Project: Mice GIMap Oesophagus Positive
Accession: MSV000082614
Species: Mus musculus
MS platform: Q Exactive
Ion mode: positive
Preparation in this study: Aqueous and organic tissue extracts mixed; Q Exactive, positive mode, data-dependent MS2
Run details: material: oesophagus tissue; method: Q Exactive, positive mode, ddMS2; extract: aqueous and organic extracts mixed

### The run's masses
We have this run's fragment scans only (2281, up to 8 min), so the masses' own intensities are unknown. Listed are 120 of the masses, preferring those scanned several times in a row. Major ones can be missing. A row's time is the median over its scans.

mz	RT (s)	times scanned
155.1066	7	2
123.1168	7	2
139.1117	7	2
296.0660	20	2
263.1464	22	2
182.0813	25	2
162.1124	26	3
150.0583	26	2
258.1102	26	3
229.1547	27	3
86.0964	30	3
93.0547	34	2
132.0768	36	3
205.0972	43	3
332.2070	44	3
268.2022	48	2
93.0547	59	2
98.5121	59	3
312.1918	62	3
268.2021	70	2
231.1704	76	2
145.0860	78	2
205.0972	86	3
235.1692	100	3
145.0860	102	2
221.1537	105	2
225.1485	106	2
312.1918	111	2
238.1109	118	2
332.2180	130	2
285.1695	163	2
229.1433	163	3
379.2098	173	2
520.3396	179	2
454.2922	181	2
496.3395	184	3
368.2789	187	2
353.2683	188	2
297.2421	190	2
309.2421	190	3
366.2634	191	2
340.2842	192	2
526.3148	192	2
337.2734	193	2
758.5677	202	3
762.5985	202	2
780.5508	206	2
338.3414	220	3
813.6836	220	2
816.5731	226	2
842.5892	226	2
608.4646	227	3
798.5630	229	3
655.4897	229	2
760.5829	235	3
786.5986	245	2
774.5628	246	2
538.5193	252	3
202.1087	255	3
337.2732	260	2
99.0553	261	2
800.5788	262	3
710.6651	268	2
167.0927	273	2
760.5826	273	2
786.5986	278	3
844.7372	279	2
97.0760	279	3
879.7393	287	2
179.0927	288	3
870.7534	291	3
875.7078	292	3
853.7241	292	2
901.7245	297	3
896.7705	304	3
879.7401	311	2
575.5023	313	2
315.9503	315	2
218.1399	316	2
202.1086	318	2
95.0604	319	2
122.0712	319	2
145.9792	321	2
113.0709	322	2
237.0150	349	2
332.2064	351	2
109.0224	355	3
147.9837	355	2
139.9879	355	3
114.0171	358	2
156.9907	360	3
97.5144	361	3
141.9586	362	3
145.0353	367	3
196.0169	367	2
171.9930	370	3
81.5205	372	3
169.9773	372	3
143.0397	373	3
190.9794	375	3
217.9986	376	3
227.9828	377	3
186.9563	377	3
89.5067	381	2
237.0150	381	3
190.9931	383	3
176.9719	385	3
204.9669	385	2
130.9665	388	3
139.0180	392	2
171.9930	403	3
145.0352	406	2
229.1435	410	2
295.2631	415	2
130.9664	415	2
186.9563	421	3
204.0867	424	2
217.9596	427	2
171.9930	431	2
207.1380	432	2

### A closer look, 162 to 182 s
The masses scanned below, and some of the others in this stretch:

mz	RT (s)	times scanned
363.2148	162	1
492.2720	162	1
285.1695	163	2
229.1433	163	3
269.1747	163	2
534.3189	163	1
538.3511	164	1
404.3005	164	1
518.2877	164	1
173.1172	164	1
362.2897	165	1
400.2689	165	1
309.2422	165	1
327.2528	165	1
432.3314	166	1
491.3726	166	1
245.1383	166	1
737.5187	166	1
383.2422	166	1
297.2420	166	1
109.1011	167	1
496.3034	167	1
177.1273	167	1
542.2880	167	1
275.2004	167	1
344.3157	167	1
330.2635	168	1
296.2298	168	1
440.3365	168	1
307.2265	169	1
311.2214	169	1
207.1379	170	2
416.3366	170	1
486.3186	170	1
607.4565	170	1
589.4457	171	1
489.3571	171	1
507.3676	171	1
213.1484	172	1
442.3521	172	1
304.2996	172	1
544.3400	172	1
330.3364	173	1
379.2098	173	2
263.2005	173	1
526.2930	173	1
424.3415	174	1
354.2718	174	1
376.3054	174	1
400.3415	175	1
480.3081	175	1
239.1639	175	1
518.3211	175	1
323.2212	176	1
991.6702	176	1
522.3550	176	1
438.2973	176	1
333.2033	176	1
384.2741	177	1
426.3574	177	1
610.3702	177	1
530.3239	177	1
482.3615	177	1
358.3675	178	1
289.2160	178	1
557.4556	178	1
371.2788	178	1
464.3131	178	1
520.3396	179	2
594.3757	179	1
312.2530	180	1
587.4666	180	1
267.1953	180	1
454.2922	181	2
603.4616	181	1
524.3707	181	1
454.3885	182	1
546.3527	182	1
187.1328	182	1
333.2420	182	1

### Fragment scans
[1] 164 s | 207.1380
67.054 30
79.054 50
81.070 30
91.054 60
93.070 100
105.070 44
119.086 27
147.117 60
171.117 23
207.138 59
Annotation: The ion is C13H19O2+. Estimated probability 1.00.

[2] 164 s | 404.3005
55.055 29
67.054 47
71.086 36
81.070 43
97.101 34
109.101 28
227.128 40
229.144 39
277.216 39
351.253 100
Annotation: Likely formula C21H38O6 ([M+NH4]+, ion C21H42NO6+). Estimated probability 0.97.

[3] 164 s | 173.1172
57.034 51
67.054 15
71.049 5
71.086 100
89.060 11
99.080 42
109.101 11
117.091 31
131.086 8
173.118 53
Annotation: The ion is C9H17O3+. Estimated probability 0.99.

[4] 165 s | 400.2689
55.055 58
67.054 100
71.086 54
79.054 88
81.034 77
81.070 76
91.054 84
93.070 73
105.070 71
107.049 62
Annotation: Likely formula C21H34O6 ([M+NH4]+, ion C21H38NO6+). Estimated probability 0.91.

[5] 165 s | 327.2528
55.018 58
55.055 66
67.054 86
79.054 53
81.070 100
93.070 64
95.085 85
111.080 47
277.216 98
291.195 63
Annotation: Likely formula C19H34O4 ([M+H]+, ion C19H35O4+). Estimated probability 0.80. Likely class: Fatty Acyls.

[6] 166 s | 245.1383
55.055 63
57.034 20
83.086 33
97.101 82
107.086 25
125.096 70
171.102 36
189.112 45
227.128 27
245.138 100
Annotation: Peaks explained: 125.096 C8H13O+, 97.101 C7H13+. The ion is C12H21O5+. Estimated probability 1.00.

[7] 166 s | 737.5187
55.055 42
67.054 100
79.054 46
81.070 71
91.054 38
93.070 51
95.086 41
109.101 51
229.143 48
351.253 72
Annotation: The ion is C42H73O10+. Estimated probability 0.93.

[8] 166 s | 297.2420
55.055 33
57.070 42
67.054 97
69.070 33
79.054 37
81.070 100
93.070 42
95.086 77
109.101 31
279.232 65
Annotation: The ion is C18H33O3+. Estimated probability 1.00.

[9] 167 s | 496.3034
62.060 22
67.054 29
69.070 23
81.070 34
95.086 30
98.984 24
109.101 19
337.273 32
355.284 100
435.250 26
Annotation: Assigned product ions: 435.250 C21H40O7P+, 355.284 C21H39O4+, 337.273 C21H37O3+, 95.086 C7H11+, 81.070 C6H9+, 67.054 C5H7+. The ion is C23H47NO8P+. Estimated probability 1.00.

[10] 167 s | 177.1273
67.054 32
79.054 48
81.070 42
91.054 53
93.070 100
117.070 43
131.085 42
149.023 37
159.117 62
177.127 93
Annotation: Assigned product ions: 159.117 C12H15+, 131.085 C10H11+, 117.070 C9H9+, 93.070 C7H9+, 91.054 C7H7+, 79.054 C6H7+. The ion is C12H17O+. Estimated probability 1.00.

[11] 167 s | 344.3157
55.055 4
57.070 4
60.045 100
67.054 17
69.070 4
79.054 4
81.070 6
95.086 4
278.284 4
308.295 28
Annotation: Likely formula C20H41NO3 ([M+H]+, ion C20H42NO3+). Estimated probability 0.97.

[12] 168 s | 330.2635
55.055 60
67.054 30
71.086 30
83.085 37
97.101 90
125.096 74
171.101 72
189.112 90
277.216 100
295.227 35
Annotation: The ion is C18H36NO4+. Estimated probability 1.00.

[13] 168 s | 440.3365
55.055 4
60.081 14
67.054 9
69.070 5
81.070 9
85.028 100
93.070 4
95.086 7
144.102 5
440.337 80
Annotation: Fragments: 85.028 C4H5O2+, 67.054 C5H7+, 60.081 C3H10N+. Lipid: CAR 18:2;O (C25H45NO5, [M+H]+).

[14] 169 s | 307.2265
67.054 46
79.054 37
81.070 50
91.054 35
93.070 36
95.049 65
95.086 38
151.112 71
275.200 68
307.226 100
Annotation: Assigned product ions: 275.200 C18H27O2+, 151.112 C10H15O+, 95.049 C6H7O+. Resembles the [M+H-H2O]+ spectrum of FA 18:3;O2 (m/z 293.2111); the precursor differs by +CH2. Ion formula C19H31O3+. Reads as one more CH2 (methylated form or homolog). The scaffold is a hypothesis.

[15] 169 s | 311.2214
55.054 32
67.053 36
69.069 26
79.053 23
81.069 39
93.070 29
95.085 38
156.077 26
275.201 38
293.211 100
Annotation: The ion is C18H31O4+. Estimated probability 1.00.

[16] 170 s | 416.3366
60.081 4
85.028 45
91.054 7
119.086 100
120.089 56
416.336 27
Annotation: Fragment formulas: 119.086 C9H11+, 91.054 C7H7+, 85.028 C4H5O2+, 60.081 C3H10N+. Lipid: CAR 16:0;O (C23H45NO5, [M+H]+). The places of the oxygens and of any double bond are not determined.

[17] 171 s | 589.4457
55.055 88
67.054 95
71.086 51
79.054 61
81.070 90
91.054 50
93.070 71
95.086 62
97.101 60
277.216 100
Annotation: Peaks explained: 277.216 C18H29O2+, 95.086 C7H11+, 93.070 C7H9+, 81.070 C6H9+, 67.054 C5H7+, 55.055 C4H7+. The ion is C36H61O6+. Estimated probability 0.99.

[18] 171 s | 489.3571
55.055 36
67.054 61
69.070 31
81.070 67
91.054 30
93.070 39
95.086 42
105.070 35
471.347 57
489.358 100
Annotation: Assigned ions: 471.347 C30H47O4+, 81.070 C6H9+, 67.054 C5H7+. The ion is C30H49O5+. Estimated probability 0.99.

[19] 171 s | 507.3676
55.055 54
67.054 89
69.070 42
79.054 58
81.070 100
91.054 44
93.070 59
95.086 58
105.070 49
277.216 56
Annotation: The ion is C30H51O6+. Estimated probability 0.98.

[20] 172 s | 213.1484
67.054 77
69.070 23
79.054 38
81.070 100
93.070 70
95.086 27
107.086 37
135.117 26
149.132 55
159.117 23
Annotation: The ion is C12H21O3+. Estimated probability 1.00.

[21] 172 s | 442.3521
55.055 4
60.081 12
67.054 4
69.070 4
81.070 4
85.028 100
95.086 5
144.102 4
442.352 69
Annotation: CAR 18:1;O, C25H47NO5, [M+H]+; acylcarnitine by its class-specific fragments. The places of the oxygens and of any double bond are not determined.

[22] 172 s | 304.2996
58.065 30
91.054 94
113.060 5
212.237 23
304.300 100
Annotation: Fragment formulas: 212.237 C14H30N+, 91.054 C7H7+, 58.065 C3H8N+. The ion is C21H38N+. Estimated probability 1.00. Likely class: Benzene and substituted derivatives.

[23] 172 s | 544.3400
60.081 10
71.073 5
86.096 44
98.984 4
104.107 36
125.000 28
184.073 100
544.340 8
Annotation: Fragment formulas: 184.073 C5H15NO4P+, 125.000 C2H6O4P+, 104.107 C5H14NO+, 86.096 C5H12N+, 60.081 C3H10N+. LPC 20:4, C28H50NO7P, [M+H]+; lysophosphatidylcholine by its class-specific fragments.

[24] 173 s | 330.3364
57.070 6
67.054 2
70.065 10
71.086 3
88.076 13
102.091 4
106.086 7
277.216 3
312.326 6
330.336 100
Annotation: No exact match. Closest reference: 2,2'-(Tetradecylimino)diethanol, CCCCCCCCCCCCCCN(CCO)CCO ([M+H]+ 302.3054), shifted by +28.0313 (+C2H4). Likely C20H43NO2, observed as [M+H]+. The formula is firmer than the structure.

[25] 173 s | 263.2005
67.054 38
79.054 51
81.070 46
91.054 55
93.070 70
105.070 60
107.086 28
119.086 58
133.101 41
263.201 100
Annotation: The ion is C17H27O2+. Estimated probability 1.00.

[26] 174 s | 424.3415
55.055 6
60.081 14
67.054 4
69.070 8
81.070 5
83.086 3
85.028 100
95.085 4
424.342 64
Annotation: Assigned ions: 85.028 C4H5O2+, 60.081 C3H10N+. The ion is C25H46NO4+. Estimated probability 1.00.

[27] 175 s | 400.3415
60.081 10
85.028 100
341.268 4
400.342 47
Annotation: Assigned ions: 85.028 C4H5O2+, 60.081 C3H10N+. The ion is C23H46NO4+. Estimated probability 1.00. Likely class: Fatty Acyls.

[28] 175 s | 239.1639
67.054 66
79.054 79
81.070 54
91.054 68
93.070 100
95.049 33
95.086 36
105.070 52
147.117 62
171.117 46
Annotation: Peaks explained: 147.117 C11H15+, 93.070 C7H9+, 91.054 C7H7+, 81.070 C6H9+, 79.054 C6H7+, 67.054 C5H7+. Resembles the [M+H-H2O]+ spectrum of 5-[2-(furan-3-yl)ethyl]-8-hydroxy-5,6,8a-trimethyl-3,4,4a,6,7,8-hexahydronaphthalene-1-carboxylic acid (CC1CC(O)C2(C)C(C(=O)O)=CCCC2C1(C)CCc1ccoc1, m/z 315.1955); the precursor differs by -C6H4. Ion formula C14H23O3+. The formula is firmer than the structure.

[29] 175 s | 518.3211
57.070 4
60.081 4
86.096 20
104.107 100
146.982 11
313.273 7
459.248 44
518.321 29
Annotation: LPC 16:0, C24H50NO7P, [M+Na]+ (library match). The spectrum gives chain length, not branching or attachment site.

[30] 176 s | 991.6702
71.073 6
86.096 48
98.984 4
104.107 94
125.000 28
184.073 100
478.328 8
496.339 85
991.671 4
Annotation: Appears at about the same time as scan 29, and the two masses fit one molecule, C24H50NO7P, as [M+Na]+ there and [2M+H]+ here. That would make the ion C48H101N2O14P2+.

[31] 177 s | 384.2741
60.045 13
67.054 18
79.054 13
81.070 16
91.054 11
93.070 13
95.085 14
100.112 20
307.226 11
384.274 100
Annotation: Assigned product ions: 95.085 C7H11+, 81.070 C6H9+, 79.054 C6H7+, 67.054 C5H7+. The ion is C21H38NO5+. Estimated probability 0.95.

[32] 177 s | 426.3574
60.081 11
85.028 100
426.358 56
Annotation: The ion is C25H48NO4+. Estimated probability 1.00. Likely class: Fatty Acyls.

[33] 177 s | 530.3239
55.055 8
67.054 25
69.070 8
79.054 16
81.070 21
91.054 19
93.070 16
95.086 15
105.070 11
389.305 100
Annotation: Assigned ions: 389.305 C25H41O3+, 81.070 C6H9+, 67.054 C5H7+. Level 3: LPE 22:4 | C27H48NO7P | [M+H]+.

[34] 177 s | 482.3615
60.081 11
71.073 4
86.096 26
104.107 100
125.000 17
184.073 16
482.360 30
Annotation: Assigned product ions: 104.107 C5H14NO+, 86.096 C5H12N+. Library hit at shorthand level: LPC O-16:0 | C24H52NO6P | [M+H]+. Branching and the place of the chain on the backbone are not determined.

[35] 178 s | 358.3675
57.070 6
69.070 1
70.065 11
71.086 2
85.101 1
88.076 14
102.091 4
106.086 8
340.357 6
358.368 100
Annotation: Peaks explained: 340.357 C22H46NO+, 71.086 C5H11+, 69.070 C5H9+, 57.070 C4H9+. The ion is C22H48NO2+. Estimated probability 1.00.

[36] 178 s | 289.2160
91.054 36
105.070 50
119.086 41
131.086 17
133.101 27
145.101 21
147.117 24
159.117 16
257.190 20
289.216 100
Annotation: The ion is C19H29O2+. Estimated probability 1.00.

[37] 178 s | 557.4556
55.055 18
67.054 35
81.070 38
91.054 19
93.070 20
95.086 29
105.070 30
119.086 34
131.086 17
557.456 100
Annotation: Fragments: 81.070 C6H9+, 67.054 C5H7+. The ion is C36H61O4+. Estimated probability 1.00.

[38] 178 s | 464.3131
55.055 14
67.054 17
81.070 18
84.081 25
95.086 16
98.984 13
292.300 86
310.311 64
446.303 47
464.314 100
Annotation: Likely formula C23H46NO6P ([M+H]+, ion C23H47NO6P+). Estimated probability 0.96. Likely class: Glycerophospholipids.
Chance of each structure for C23H46NO6P [M+H]+: 0.13 CCCCCC=CCC=CCCCCCCCCNCCOP(=O)(O)OCC(O)CO (in silico) | 0.87 none of these

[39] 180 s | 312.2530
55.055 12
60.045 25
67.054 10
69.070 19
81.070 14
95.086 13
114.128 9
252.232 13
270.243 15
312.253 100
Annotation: Fragment formulas: 270.243 C16H32NO2+, 252.232 C16H30NO+, 95.086 C7H11+, 81.070 C6H9+, 69.070 C5H9+, 60.045 C2H6NO+. The ion is C18H34NO3+. Estimated probability 0.99.

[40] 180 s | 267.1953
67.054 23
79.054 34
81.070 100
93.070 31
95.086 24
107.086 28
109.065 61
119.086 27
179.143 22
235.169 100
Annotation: Fragments: 235.169 C15H23O2+, 81.070 C6H9+. The ion is C16H27O3+. Estimated probability 0.99.

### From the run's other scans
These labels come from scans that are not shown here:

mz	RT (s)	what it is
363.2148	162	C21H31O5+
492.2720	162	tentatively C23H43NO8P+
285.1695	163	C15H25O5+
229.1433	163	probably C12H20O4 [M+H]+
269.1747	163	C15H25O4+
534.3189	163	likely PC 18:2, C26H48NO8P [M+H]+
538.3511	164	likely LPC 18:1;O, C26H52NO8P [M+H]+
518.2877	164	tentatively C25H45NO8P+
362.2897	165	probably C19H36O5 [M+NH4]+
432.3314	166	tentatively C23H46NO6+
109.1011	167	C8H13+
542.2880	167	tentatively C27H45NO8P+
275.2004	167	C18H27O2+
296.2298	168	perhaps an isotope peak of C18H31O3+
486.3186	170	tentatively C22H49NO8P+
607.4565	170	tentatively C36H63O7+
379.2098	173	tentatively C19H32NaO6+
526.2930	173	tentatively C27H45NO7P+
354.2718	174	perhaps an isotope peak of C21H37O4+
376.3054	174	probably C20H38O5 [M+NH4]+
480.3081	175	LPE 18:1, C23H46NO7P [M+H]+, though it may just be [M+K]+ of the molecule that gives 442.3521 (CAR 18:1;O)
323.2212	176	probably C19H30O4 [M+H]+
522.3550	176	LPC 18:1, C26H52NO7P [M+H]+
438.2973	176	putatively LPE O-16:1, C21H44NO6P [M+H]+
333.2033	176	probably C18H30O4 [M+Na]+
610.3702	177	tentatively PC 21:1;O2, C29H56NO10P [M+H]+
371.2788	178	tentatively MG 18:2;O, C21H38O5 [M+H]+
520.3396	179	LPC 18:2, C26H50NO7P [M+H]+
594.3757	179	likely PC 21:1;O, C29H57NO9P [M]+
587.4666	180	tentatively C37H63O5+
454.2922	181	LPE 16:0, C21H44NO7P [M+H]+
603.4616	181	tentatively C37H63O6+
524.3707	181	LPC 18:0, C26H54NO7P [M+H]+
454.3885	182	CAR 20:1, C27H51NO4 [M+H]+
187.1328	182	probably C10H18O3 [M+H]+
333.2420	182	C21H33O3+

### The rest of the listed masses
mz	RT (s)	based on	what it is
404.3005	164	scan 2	probably C21H38O6 [M+NH4]+
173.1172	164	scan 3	C9H17O3+
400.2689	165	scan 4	probably C21H34O6 [M+NH4]+
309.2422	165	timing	probably [M+H-H2O]+ of the molecule that gives 327.2528 (C19H34O4)
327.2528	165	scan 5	probably C19H34O4 [M+H]+
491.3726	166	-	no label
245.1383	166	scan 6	C12H21O5+
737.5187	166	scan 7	C42H73O10+
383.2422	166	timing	probably [M+H]+ of the molecule that gives 400.2689 (C21H34O6)
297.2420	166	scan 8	C18H33O3+
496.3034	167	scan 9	C23H47NO8P+
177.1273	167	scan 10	C12H17O+
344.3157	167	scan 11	probably C20H41NO3 [M+H]+
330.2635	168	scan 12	C18H36NO4+
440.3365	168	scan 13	CAR 18:2;O, C25H45NO5 [M+H]+
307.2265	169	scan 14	C19H31O3+
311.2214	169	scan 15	C18H31O4+
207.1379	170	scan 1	C13H19O2+
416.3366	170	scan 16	CAR 16:0;O, C23H45NO5 [M+H]+
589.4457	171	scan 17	C36H61O6+
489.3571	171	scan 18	C30H49O5+
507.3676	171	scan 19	C30H51O6+
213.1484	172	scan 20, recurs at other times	C12H21O3+ (perhaps background, or a peak's tail)
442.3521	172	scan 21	CAR 18:1;O, C25H47NO5 [M+H]+
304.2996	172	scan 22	C21H38N+
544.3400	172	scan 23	LPC 20:4, C28H50NO7P [M+H]+
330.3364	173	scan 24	probably C20H43NO2 [M+H]+
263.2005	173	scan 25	C17H27O2+
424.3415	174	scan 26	C25H46NO4+
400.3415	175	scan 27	C23H46NO4+
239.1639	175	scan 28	C14H23O3+
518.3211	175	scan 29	putatively LPC 16:0, C24H50NO7P [M+Na]+
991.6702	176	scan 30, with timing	probably [2M+H]+ of the molecule that gives 518.3211 (putatively LPC 16:0)
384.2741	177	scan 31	C21H38NO5+
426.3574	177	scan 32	C25H48NO4+
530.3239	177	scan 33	LPE 22:4, C27H48NO7P [M+H]+
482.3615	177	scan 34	putatively LPC O-16:0, C24H52NO6P [M+H]+
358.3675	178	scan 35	C22H48NO2+
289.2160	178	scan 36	C19H29O2+
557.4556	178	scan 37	C36H61O4+
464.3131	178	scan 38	probably C23H46NO6P [M+H]+
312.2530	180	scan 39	C18H34NO3+
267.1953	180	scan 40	C16H27O3+
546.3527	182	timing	probably [M+Na]+ of the molecule that gives 524.3707 (LPC 18:0)

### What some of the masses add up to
- At 165 s, 2 masses probably come from one molecule, C21H34O6: 400.2689 [M+NH4]+ and 383.2422 [M+H]+.
- At 165 s, 2 masses probably come from one molecule, C19H34O4: 327.2528 [M+H]+ and 309.2422 [M+H-H2O]+.
- At 175 s, 2 masses probably come from one molecule, putatively LPC 16:0 (C24H50NO7P): 518.3211 [M+Na]+ and 991.6702 [2M+H]+.
- At 181 s, 2 masses probably come from one molecule, LPC 18:0 (C26H54NO7P): 524.3707 [M+H]+ and 546.3527 [M+Na]+.